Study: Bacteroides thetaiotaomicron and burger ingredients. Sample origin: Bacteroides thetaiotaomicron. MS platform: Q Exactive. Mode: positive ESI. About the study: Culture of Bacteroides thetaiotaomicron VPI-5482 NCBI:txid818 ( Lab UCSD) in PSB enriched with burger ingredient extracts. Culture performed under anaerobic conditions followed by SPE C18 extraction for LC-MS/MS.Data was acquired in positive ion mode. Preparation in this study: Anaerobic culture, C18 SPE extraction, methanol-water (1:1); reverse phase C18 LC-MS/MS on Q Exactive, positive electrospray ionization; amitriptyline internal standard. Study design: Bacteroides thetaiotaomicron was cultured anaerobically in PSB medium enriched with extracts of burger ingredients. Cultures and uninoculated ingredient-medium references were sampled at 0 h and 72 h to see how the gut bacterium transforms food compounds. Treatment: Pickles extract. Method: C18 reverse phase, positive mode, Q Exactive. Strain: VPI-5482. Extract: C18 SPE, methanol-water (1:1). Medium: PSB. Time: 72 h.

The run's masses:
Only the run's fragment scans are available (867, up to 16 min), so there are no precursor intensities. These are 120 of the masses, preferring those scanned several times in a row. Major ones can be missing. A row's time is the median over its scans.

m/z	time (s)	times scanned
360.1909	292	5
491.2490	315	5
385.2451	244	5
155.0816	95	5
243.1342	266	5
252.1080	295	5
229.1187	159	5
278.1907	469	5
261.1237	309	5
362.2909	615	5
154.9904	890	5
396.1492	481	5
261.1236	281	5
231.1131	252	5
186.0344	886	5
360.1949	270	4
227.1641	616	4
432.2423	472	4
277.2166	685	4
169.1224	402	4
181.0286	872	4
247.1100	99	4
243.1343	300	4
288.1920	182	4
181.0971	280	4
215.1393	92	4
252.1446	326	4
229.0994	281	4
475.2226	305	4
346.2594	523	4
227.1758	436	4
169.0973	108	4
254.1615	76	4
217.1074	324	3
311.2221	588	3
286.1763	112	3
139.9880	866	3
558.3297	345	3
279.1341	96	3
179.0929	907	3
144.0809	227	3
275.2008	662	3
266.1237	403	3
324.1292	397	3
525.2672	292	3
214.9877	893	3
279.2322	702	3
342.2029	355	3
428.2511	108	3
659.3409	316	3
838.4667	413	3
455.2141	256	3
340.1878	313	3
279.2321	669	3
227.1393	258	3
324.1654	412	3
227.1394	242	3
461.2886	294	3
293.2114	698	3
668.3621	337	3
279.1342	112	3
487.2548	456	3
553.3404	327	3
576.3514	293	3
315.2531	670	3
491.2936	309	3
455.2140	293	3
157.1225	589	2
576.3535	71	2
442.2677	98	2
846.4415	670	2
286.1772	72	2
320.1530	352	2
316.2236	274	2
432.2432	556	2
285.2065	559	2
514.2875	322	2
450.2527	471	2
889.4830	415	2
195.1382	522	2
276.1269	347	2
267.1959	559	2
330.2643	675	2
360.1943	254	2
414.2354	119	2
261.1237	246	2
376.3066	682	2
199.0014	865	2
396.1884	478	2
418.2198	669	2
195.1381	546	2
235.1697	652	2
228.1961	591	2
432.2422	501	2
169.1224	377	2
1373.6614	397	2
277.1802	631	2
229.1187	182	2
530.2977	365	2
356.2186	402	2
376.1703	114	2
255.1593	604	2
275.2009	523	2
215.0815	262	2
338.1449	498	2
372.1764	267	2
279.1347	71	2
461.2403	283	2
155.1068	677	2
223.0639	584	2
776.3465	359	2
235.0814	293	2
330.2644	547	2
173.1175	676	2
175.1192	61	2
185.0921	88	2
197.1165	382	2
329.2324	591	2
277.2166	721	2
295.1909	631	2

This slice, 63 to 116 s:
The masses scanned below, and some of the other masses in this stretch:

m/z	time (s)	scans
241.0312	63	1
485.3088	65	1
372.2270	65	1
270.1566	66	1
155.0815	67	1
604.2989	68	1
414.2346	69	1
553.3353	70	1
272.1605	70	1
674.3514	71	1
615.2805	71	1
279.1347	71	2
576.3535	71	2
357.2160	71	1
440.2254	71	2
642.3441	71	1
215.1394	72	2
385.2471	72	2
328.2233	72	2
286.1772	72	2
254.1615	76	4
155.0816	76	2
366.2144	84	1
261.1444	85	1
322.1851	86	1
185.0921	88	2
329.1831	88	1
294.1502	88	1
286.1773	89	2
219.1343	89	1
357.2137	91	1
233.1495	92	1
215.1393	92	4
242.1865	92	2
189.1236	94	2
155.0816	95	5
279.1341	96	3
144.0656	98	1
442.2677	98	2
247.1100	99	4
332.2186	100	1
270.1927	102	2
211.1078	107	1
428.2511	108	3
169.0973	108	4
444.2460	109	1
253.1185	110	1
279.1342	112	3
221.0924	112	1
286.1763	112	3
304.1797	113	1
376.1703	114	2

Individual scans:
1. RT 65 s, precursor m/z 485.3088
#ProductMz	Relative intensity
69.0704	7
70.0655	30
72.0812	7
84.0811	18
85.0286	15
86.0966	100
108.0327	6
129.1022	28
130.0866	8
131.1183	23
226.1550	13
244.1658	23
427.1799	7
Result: Ion C22H41N6O6+, likely [M+H]+ of C22H40N6O6; structure open. (p = 0.95).
Candidates for C22H40N6O6 [M+H]+, with the chance of each: 0.17 CCC(C)C(N)C(=O)NC(CCC(N)=O)C(=O)N1CCCC1C(=O)NC(CCCCN)C(=O)O (in silico) | 0.03 CC(C)CC(N)C(=O)NC(CCC(N)=O)C(=O)N1CCCC1C(=O)NC(CCCCN)C(=O)O (in silico) | 0.80 other
Annotated peaks: 69.0704: C5H9+ | 70.0655: C4H8N+ | 72.0812: C4H10N+ | 84.0811: C5H10N+ | 85.0286: C4H5O2+ | 86.0966: C5H12N+ | 129.1022: C6H13N2O+ | 130.0866: C6H12NO2+ | 131.1183: C6H15N2O+ | 226.1550: C11H20N3O2+ | 244.1658: C11H22N3O3+

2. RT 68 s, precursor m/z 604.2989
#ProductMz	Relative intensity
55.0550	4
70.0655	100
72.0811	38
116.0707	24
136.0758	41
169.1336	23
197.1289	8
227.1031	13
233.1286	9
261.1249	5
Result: Tentatively beta-casochemotide-1, CC(C)C(NC(=O)C1CCCN1C(=O)C(N)Cc1ccc(O)cc1)C(=O)NC(CCC(=O)O)C(=O)N1CCCC1C(=O)O or a related isomer (C29H41N5O9, [M+H]+). (p = 0.53).
Candidates for C29H41N5O9 [M+H]+, with the chance of each: 0.44 beta-casochemotide-1, CC(C)C(NC(=O)C1CCCN1C(=O)C(N)Cc1ccc(O)cc1)C(=O)NC(CCC(=O)O)C(=O)N1CCCC1C(=O)O | 0.56 other
Annotated peaks: 55.0550: C4H7+ | 70.0655: C4H8N+ | 72.0811: C4H10N+ | 116.0707: C5H10NO2+ | 136.0758: C8H10NO+ | 169.1336: C9H17N2O+ | 197.1289: C10H17N2O2+ | 227.1031: C10H15N2O4+ | 233.1286: C13H17N2O2+

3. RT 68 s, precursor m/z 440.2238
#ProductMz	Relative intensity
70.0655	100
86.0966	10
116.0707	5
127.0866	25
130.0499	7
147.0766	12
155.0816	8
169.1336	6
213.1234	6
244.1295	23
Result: Fragments with one fitting formula: 169.1336 C9H17N2O+, 155.0816 C7H11N2O2+, 147.0766 C5H11N2O3+, 130.0499 C5H8NO3+, 127.0866 C6H11N2O+, 116.0707 C5H10NO2+, 86.0966 C5H12N+, 70.0655 C4H8N+. Tentative formulas, best first: C17H34N3O10+, score 0.15.

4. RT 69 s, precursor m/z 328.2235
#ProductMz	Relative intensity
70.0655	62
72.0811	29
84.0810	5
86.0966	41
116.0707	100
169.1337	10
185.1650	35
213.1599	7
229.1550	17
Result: Ion C16H30N3O4+, likely [M+H]+ of C16H29N3O4; structure open. (p = 0.98). Class: Carboxylic acids and derivatives.
Candidates for C16H29N3O4 [M+H]+, with the chance of each: 0.14 Ile-Val-Pro, CCC(C)C(N)C(=O)NC(C(=O)N1CCCC1C(=O)O)C(C)C | 0.06 Leu-Val-Pro, CC(C)CC(N)C(=O)NC(C(=O)N1CCCC1C(=O)O)C(C)C | 0.06 Val-Ile-Pro, CCC(C)C(NC(=O)C(N)C(C)C)C(=O)N1CCCC1C(=O)O | 0.74 other
Annotated peaks: 70.0655: C4H8N+ | 72.0811: C4H10N+ | 84.0810: C5H10N+ | 86.0966: C5H12N+ | 116.0707: C5H10NO2+ | 169.1337: C9H17N2O+ loss of C7H13NO3 | 185.1650: C10H21N2O+ loss of C6H9NO3 | 213.1599: C11H21N2O2+ loss of C5H9NO2 | 229.1550: C11H21N2O3+ loss of C5H9NO

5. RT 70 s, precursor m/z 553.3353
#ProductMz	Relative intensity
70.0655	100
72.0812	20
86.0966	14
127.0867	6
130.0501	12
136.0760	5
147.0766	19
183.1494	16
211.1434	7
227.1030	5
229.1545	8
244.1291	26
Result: Tentatively CC(C)CC(N)C(=O)N1CCCC1C(=O)NC(C(=O)N1CCCC1C(=O)NC(CCC(N)=O)C(=O)O)C(C)C or a related isomer (C26H44N6O7, [M+H]+). (p = 0.52).
Candidates for C26H44N6O7 [M+H]+, with the chance of each: 0.32 CC(C)CC(N)C(=O)N1CCCC1C(=O)NC(C(=O)N1CCCC1C(=O)NC(CCC(N)=O)C(=O)O)C(C)C | 0.68 other
Annotated peaks: 70.0655: C4H8N+ | 72.0812: C4H10N+ | 86.0966: C5H12N+ | 127.0867: C6H11N2O+ | 130.0501: C5H8NO3+ | 136.0760: C8H10NO+ | 147.0766: C5H11N2O3+ | 183.1494: C10H19N2O+ | 227.1030: C10H15N2O4+ | 229.1545: C11H21N2O3+ | 244.1291: C10H18N3O4+

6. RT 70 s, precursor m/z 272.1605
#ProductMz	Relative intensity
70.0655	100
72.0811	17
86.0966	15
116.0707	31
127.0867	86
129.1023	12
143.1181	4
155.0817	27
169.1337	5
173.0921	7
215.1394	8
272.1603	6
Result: Tentatively Gly-Pro-Val, CC(C)C(NC(=O)C1CCCN1C(=O)CN)C(=O)O or a related isomer (C12H21N3O4, [M+H]+). (p = 0.67). Class: Polypeptides.
Annotated peaks: 70.0655: C4H8N+ | 72.0811: C4H10N+ | 86.0966: C5H12N+ loss of C7H10N2O4 | 116.0707: C5H10NO2+ loss of C7H12N2O2 | 127.0867: C6H11N2O+ loss of C6H11NO3 | 129.1023: C6H13N2O+ loss of C6H9NO3 | 143.1181: C7H15N2O+ loss of C5H7NO3 | 155.0817: C7H11N2O2+ loss of C5H11NO2 | 169.1337: C9H17N2O+ loss of C3H5NO3 | 173.0921: C7H13N2O3+ loss of C5H9NO | 215.1394: C10H19N2O3+ loss of C2H3NO | 272.1603: precursor

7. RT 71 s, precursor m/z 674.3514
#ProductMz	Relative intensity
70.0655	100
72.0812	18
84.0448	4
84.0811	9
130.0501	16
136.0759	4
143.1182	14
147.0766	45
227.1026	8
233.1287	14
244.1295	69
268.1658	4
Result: Tentatively CC(N)C(=O)NC(C(=O)N1CCCC1C(=O)NC(Cc1ccc(O)cc1)C(=O)N1CCCC1C(=O)NC(CCC(N)=O)C(=O)O)C(C)C or a related isomer (C32H47N7O9, [M+H]+). (p = 0.52). Class: Carboxylic acids and derivatives.
Candidates for C32H47N7O9 [M+H]+, with the chance of each: 0.34 CC(N)C(=O)NC(C(=O)N1CCCC1C(=O)NC(Cc1ccc(O)cc1)C(=O)N1CCCC1C(=O)NC(CCC(N)=O)C(=O)O)C(C)C | 0.66 other
Annotated peaks: 70.0655: C4H8N+ | 72.0812: C4H10N+ | 84.0448: C4H6NO+ | 84.0811: C5H10N+ | 130.0501: C5H8NO3+ | 136.0759: C8H10NO+ | 143.1182: C7H15N2O+ | 147.0766: C5H11N2O3+ | 227.1026: C10H15N2O4+ | 233.1287: C13H17N2O2+ | 244.1295: C10H18N3O4+ | 268.1658: C13H22N3O3+

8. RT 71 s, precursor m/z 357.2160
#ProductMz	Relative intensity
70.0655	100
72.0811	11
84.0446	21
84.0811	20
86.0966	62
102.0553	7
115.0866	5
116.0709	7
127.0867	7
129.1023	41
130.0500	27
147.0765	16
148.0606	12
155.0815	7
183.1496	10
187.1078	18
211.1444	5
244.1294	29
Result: Fragments with one fitting formula: 155.0815 C7H11N2O2+, 148.0606 C5H10NO4+, 147.0765 C5H11N2O3+, 130.0500 C5H8NO3+, 129.1023 C6H13N2O+, 127.0867 C6H11N2O+, 116.0709 C5H10NO2+, 115.0866 C5H11N2O+, 102.0553 C4H8NO2+, 86.0966 C5H12N+, 84.0811 C5H10N+, 84.0446 C4H6NO+, 72.0811 C4H10N+, 70.0655 C4H8N+.

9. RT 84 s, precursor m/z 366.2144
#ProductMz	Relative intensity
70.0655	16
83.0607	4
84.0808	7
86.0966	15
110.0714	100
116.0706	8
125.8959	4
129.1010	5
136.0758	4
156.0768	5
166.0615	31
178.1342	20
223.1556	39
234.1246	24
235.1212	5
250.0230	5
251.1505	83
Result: Tentatively CC(C)CC(N)C(=O)NC(Cc1cnc[nH]1)C(=O)N1CCCC1C(=O)O or a related isomer (C17H27N5O4, [M+H]+). (p = 0.52).
Candidates for C17H27N5O4 [M+H]+, with the chance of each: 0.39 CC(C)CC(N)C(=O)NC(Cc1cnc[nH]1)C(=O)N1CCCC1C(=O)O | 0.17 CCC(C)C(N)C(=O)NC(Cc1cnc[nH]1)C(=O)N1CCCC1C(=O)O | 0.44 other
Annotated peaks: 70.0655: C4H8N+ | 83.0607: C4H7N2+ | 84.0808: C5H10N+ | 86.0966: C5H12N+ | 110.0714: C5H8N3+ | 116.0706: C5H10NO2+ | 136.0758: C8H10NO+ | 156.0768: C6H10N3O2+ | 166.0615: C7H8N3O2+ | 178.1342: C10H16N3+ loss of C7H12N2O4 | 223.1556: C11H19N4O+ loss of C6H9NO3 | 234.1246: C12H16N3O2+ loss of C5H12N2O2 | 251.1505: C12H19N4O2+ loss of C5H9NO2

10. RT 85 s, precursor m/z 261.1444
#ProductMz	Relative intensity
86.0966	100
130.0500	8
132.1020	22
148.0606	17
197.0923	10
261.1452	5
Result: [M+H]+ of C11H20N2O5; probably Leu-Glu, CC(C)CC(N)C(=O)NC(CCC(=O)O)C(=O)O or a near isomer. (p = 0.86).
Annotated peaks: 86.0966: C5H12N+ loss of C6H9NO5 | 130.0500: C5H8NO3+ loss of C6H13NO2 | 132.1020: C6H14NO2+ loss of C5H7NO3 | 148.0606: C5H10NO4+ loss of C6H11NO | 197.0923: C9H13N2O3+ | 261.1452: precursor

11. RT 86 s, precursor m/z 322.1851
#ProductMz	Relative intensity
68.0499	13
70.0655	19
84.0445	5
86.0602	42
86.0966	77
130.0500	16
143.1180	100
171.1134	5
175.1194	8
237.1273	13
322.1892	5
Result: Tentative composition C15H24N5O3+. (p = 0.74).
Annotated peaks: 68.0499: C4H6N+ | 70.0655: C4H8N+ | 84.0445: C4H6NO+ | 86.0602: C4H8NO+ | 86.0966: C5H12N+ | 130.0500: C5H8NO3+ loss of C10H16N4 | 143.1180: C7H15N2O+ loss of C8H9N3O2 | 171.1134: C8H15N2O2+ loss of C7H9N3O | 175.1194: C6H15N4O2+ loss of C9H9NO | 322.1892: precursor

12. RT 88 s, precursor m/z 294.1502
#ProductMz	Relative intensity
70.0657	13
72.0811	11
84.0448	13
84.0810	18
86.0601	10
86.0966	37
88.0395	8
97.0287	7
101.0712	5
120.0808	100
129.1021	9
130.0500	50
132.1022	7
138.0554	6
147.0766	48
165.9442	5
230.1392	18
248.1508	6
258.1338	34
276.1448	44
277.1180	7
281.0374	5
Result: Fragments with one fitting formula: 147.0766 C5H11N2O3+, 138.0554 C7H8NO2+, 132.1022 C6H14NO2+, 130.0500 C5H8NO3+, 120.0808 C8H10N+, 101.0712 C4H9N2O+, 97.0287 C5H5O2+, 88.0395 C3H6NO2+, 86.0966 C5H12N+, 86.0601 C4H8NO+, 84.0810 C5H10N+, 84.0448 C4H6NO+, 72.0811 C4H10N+, 70.0657 C4H8N+.

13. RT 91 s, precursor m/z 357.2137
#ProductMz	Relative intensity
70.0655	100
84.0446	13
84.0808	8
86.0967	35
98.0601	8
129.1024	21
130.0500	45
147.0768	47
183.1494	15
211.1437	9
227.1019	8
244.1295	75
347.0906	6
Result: Ion C16H29N4O5+, likely [M+H]+ of C16H28N4O5; structure open. (p = 1.00).
Candidates for C16H28N4O5 [M+H]+, with the chance of each: 0.24 Leu-Pro-Gln, CC(C)CC(N)C(=O)N1CCCC1C(=O)NC(CCC(N)=O)C(=O)O | 0.15 Ile-Pro-Gln, CCC(C)C(N)C(=O)N1CCCC1C(=O)NC(CCC(N)=O)C(=O)O | 0.61 other
Annotated peaks: 70.0655: C4H8N+ | 84.0446: C4H6NO+ | 84.0808: C5H10N+ | 86.0967: C5H12N+ | 98.0601: C5H8NO+ | 129.1024: C6H13N2O+ | 130.0500: C5H8NO3+ | 147.0768: C5H11N2O3+ | 183.1494: C10H19N2O+ loss of C6H10N2O4 | 211.1437: C11H19N2O2+ loss of C5H10N2O3 | 244.1295: C10H18N3O4+ loss of C6H11NO

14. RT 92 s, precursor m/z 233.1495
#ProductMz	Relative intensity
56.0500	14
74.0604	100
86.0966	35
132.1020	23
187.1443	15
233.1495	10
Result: Ion C10H21N2O4+, likely [M+H]+ of C10H20N2O4; structure open. (p = 0.99). Class: Carboxylic acids and derivatives.
Annotated peaks: 56.0500: C3H6N+ loss of C7H15NO4 | 74.0604: C3H8NO+ loss of C7H13NO3 | 86.0966: C5H12N+ loss of C5H9NO4 | 132.1020: C6H14NO2+ loss of C4H7NO2 | 187.1443: C9H19N2O2+ loss of CH2O2 | 233.1495: precursor

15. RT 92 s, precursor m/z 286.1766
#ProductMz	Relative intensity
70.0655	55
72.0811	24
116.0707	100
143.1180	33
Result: Tentatively Ala-Val-Pro, CC(N)C(=O)NC(C(=O)N1CCCC1C(=O)O)C(C)C or a related isomer (C13H23N3O4, [M+H]+). (p = 0.52). Class: Carboxylic acids and derivatives.
Candidates for C13H23N3O4 [M+H]+, with the chance of each: 0.32 Ala-Val-Pro, CC(N)C(=O)NC(C(=O)N1CCCC1C(=O)O)C(C)C | 0.04 Val-Ala-Pro, CC(NC(=O)C(N)C(C)C)C(=O)N1CCCC1C(=O)O | 0.04 CC(C)CC(N)C(=O)NCC(=O)N1CCCC1C(=O)O | 0.60 other
Annotated peaks: 70.0655: C4H8N+ | 72.0811: C4H10N+ | 116.0707: C5H10NO2+ loss of C8H14N2O2 | 143.1180: C7H15N2O+ loss of C6H9NO3

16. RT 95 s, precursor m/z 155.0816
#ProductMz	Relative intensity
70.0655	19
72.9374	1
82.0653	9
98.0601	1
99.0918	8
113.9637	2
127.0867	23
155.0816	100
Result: [M+H]+ of C7H10N2O2; probably Cyclo-prolylglycine, O=C1NCC(=O)N2CCCC12 or a near isomer. (p = 0.77). Class: Carboxylic acids and derivatives.
Annotated peaks: 70.0655: C4H8N+ loss of C3H3NO2 | 82.0653: C5H8N+ loss of C2H3NO2 | 98.0601: C5H8NO+ loss of C2H3NO | 99.0918: C5H11N2+ loss of C2O2 | 127.0867: C6H11N2O+ loss of CO | 155.0816: precursor

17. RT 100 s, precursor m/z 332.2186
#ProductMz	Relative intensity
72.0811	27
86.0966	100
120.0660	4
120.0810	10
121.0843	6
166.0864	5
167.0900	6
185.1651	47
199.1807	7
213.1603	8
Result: Ion C15H30N3O5+, likely [M+H]+ of C15H29N3O5; structure open. (p = 0.95). Class: Polypeptides.
Candidates for C15H29N3O5 [M+H]+, with the chance of each: 0.09 Ile-Ile-Ser, CCC(C)C(N)C(=O)NC(C(=O)NC(CO)C(=O)O)C(C)CC | 0.08 Ile-Leu-Ser, CCC(C)C(N)C(=O)NC(CC(C)C)C(=O)NC(CO)C(=O)O | 0.07 Leu-Ile-Ser, CCC(C)C(NC(=O)C(N)CC(C)C)C(=O)NC(CO)C(=O)O | 0.05 Leu-Leu-Ser, CC(C)CC(N)C(=O)NC(CC(C)C)C(=O)NC(CO)C(=O)O | 0.71 other
Annotated peaks: 72.0811: C4H10N+ | 86.0966: C5H12N+ | 120.0660: C4H10NO3+ | 120.0810: C8H10N+ | 166.0864: C9H12NO2+ | 185.1651: C10H21N2O+ loss of C5H9NO4 | 199.1807: C11H23N2O+ loss of C4H7NO4 | 213.1603: C11H21N2O2+ loss of C4H9NO3

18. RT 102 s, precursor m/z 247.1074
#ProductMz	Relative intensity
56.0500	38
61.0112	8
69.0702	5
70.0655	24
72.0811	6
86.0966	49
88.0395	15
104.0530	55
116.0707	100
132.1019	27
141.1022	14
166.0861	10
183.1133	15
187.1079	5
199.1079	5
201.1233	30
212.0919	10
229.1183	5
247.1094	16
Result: Fragments with one fitting formula: 141.1022 C7H13N2O+, 116.0707 C5H10NO2+, 88.0395 C3H6NO2+, 86.0966 C5H12N+, 72.0811 C4H10N+, 70.0655 C4H8N+, 69.0702 C5H9+, 56.0500 C3H6N+.

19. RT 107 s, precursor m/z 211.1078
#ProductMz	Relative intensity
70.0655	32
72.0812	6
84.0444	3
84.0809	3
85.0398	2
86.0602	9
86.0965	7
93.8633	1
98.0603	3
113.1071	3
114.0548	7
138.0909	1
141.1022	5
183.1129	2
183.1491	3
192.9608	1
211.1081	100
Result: Tentatively Cyclic-Pro-hyp, O=C1C2CC(O)CN2C(=O)C2CCCN12 or a related isomer (C10H14N2O3, [M+H]+). (p = 0.54). Class: Carboxylic acids and derivatives.
Annotated peaks: 70.0655: C4H8N+ loss of C6H7NO3 | 72.0812: C4H10N+ loss of C6H5NO3 | 84.0444: C4H6NO+ loss of C6H9NO2 | 84.0809: C5H10N+ loss of C5H5NO3 | 85.0398: C3H5N2O+ loss of C7H10O2 | 86.0602: C4H8NO+ loss of C6H7NO2 | 86.0965: C5H12N+ loss of C5H3NO3 | 98.0603: C5H8NO+ loss of C5H7NO2 | 113.1071: C6H13N2+ loss of C4H2O3 | 114.0548: C5H8NO2+ loss of C5H7NO | 138.0909: C8H12NO+ loss of C2H3NO2 | 141.1022: C7H13N2O+ loss of C3H2O2 | 183.1129: C9H15N2O2+ loss of CO | 211.1081: precursor

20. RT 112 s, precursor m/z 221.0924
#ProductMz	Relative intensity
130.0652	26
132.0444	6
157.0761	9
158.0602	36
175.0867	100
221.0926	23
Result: Ion C11H13N2O3+, likely [M+H]+ of C11H12N2O3; structure open. (p = 0.96). Class: Indoles and derivatives.
Candidates for C11H12N2O3 [M+H]+, with the chance of each: 0.59 Oxindolylalanine, NC(CC1C(=O)Nc2ccccc21)C(=O)O | 0.04 O=C(O)C1CC2c3ccccc3NOC2N1 | 0.04 2-(3-amino-2-oxo-3,4-dihydro-1H-quinolin-4-yl)acetic acid, NC1C(=O)Nc2ccccc2C1CC(=O)O | 0.03 O=C(O)C1CC2(O)c3ccccc3NC2N1 | 0.30 other
Annotated peaks: 130.0652: C9H8N+ loss of C2H5NO3 | 132.0444: C8H6NO+ loss of C3H7NO2 | 157.0761: C10H9N2+ loss of CH2O2 + H2O | 158.0602: C10H8NO+ loss of CH5NO2 | 175.0867: C10H11N2O+ loss of CH2O2 | 221.0926: precursor

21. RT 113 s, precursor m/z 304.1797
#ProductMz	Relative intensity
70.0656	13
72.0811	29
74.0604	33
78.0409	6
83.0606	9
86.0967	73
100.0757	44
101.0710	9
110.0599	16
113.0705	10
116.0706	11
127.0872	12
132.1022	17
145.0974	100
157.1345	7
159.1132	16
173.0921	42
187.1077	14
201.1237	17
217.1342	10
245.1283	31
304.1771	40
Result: Fragments with one fitting formula: 159.1132 C7H15N2O2+, 145.0974 C6H13N2O2+, 132.1022 C6H14NO2+, 127.0872 C6H11N2O+, 116.0706 C5H10NO2+, 110.0599 C6H8NO+, 101.0710 C4H9N2O+, 100.0757 C5H10NO+, 86.0967 C5H12N+, 83.0606 C4H7N2+, 74.0604 C3H8NO+, 72.0811 C4H10N+, 70.0656 C4H8N+.

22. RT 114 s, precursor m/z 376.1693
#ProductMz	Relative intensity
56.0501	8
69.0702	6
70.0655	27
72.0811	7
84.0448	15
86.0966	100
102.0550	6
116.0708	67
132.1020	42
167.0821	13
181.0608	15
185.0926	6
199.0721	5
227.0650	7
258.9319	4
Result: Tentative formulas, best first: C19H26N3O3S+, score 0.88. The first would be C19H25N3O3S as [M+H]+. If C19H26N3O3S+: fragments: 227.0650 C13H11N2S+, 185.0926 C8H13N2O3+, 181.0608 C8H9N2O3+, 167.0821 C8H11N2O2+, 132.1020 C6H14NO2+, 116.0708 C5H10NO2+, 102.0550 C4H8NO2+, 86.0966 C5H12N+, 84.0448 C4H6NO+, 72.0811 C4H10N+, 70.0655 C4H8N+, 69.0702 C5H9+, 56.0501 C3H6N+.

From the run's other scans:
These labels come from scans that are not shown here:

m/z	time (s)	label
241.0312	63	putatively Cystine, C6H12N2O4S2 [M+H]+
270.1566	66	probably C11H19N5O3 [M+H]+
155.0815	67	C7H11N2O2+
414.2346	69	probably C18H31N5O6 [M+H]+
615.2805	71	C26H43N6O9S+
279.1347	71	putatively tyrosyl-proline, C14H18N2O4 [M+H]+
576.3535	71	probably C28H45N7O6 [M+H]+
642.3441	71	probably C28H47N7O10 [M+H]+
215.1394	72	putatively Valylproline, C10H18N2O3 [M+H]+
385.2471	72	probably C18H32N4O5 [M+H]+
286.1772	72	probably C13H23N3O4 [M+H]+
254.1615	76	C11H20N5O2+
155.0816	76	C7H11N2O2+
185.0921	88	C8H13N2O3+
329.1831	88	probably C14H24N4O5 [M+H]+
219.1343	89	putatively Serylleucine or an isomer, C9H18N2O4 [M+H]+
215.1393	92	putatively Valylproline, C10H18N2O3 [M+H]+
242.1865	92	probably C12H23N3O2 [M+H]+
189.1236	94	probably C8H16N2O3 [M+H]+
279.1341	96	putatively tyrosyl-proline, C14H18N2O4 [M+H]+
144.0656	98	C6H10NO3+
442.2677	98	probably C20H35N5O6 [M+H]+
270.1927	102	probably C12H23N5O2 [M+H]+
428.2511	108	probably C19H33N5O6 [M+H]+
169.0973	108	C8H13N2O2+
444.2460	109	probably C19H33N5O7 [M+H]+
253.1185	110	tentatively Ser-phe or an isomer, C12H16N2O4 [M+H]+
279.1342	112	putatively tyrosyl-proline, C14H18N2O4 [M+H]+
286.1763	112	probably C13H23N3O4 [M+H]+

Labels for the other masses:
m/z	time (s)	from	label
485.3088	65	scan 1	probably C22H40N6O6 [M+H]+
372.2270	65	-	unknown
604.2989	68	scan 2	tentatively beta-casochemotide-1 or an isomer, C29H41N5O9 [M+H]+
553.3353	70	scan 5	tentatively CC(C)CC(N)C(=O)N1CCCC1C(=O)NC(C(=O)N1CCCC1C(=O)NC(CCC(N)=O)C(=O)O)C(C)C or an isomer, C26H44N6O7 [M+H]+
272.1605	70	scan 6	tentatively Gly-Pro-Val or an isomer, C12H21N3O4 [M+H]+
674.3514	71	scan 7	tentatively CC(N)C(=O)NC(C(=O)N1CCCC1C(=O)NC(Cc1ccc(O)cc1)C(=O)N1CCCC1C(=O)NC(CCC(N)=O)C(=O)O)C(C)C or an isomer, C32H47N7O9 [M+H]+
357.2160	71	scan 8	unknown
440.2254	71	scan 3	unknown
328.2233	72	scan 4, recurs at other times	probably C16H29N3O4 [M+H]+ (perhaps background, or a peak's tail)
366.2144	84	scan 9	tentatively CC(C)CC(N)C(=O)NC(Cc1cnc[nH]1)C(=O)N1CCCC1C(=O)O or an isomer, C17H27N5O4 [M+H]+
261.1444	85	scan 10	likely Leu-Glu or an isomer, C11H20N2O5 [M+H]+
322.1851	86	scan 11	tentatively C15H24N5O3+
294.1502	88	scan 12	unknown
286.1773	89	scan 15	tentatively Ala-Val-Pro or an isomer, C13H23N3O4 [M+H]+
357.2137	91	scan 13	probably C16H28N4O5 [M+H]+
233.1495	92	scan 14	probably C10H20N2O4 [M+H]+
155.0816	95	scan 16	likely Cyclo-prolylglycine or an isomer, C7H10N2O2 [M+H]+
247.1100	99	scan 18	unknown
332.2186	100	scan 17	probably C15H29N3O5 [M+H]+
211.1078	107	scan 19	tentatively Cyclic-Pro-hyp or an isomer, C10H14N2O3 [M+H]+
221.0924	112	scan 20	probably C11H12N2O3 [M+H]+
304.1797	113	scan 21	unknown
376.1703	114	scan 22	unknown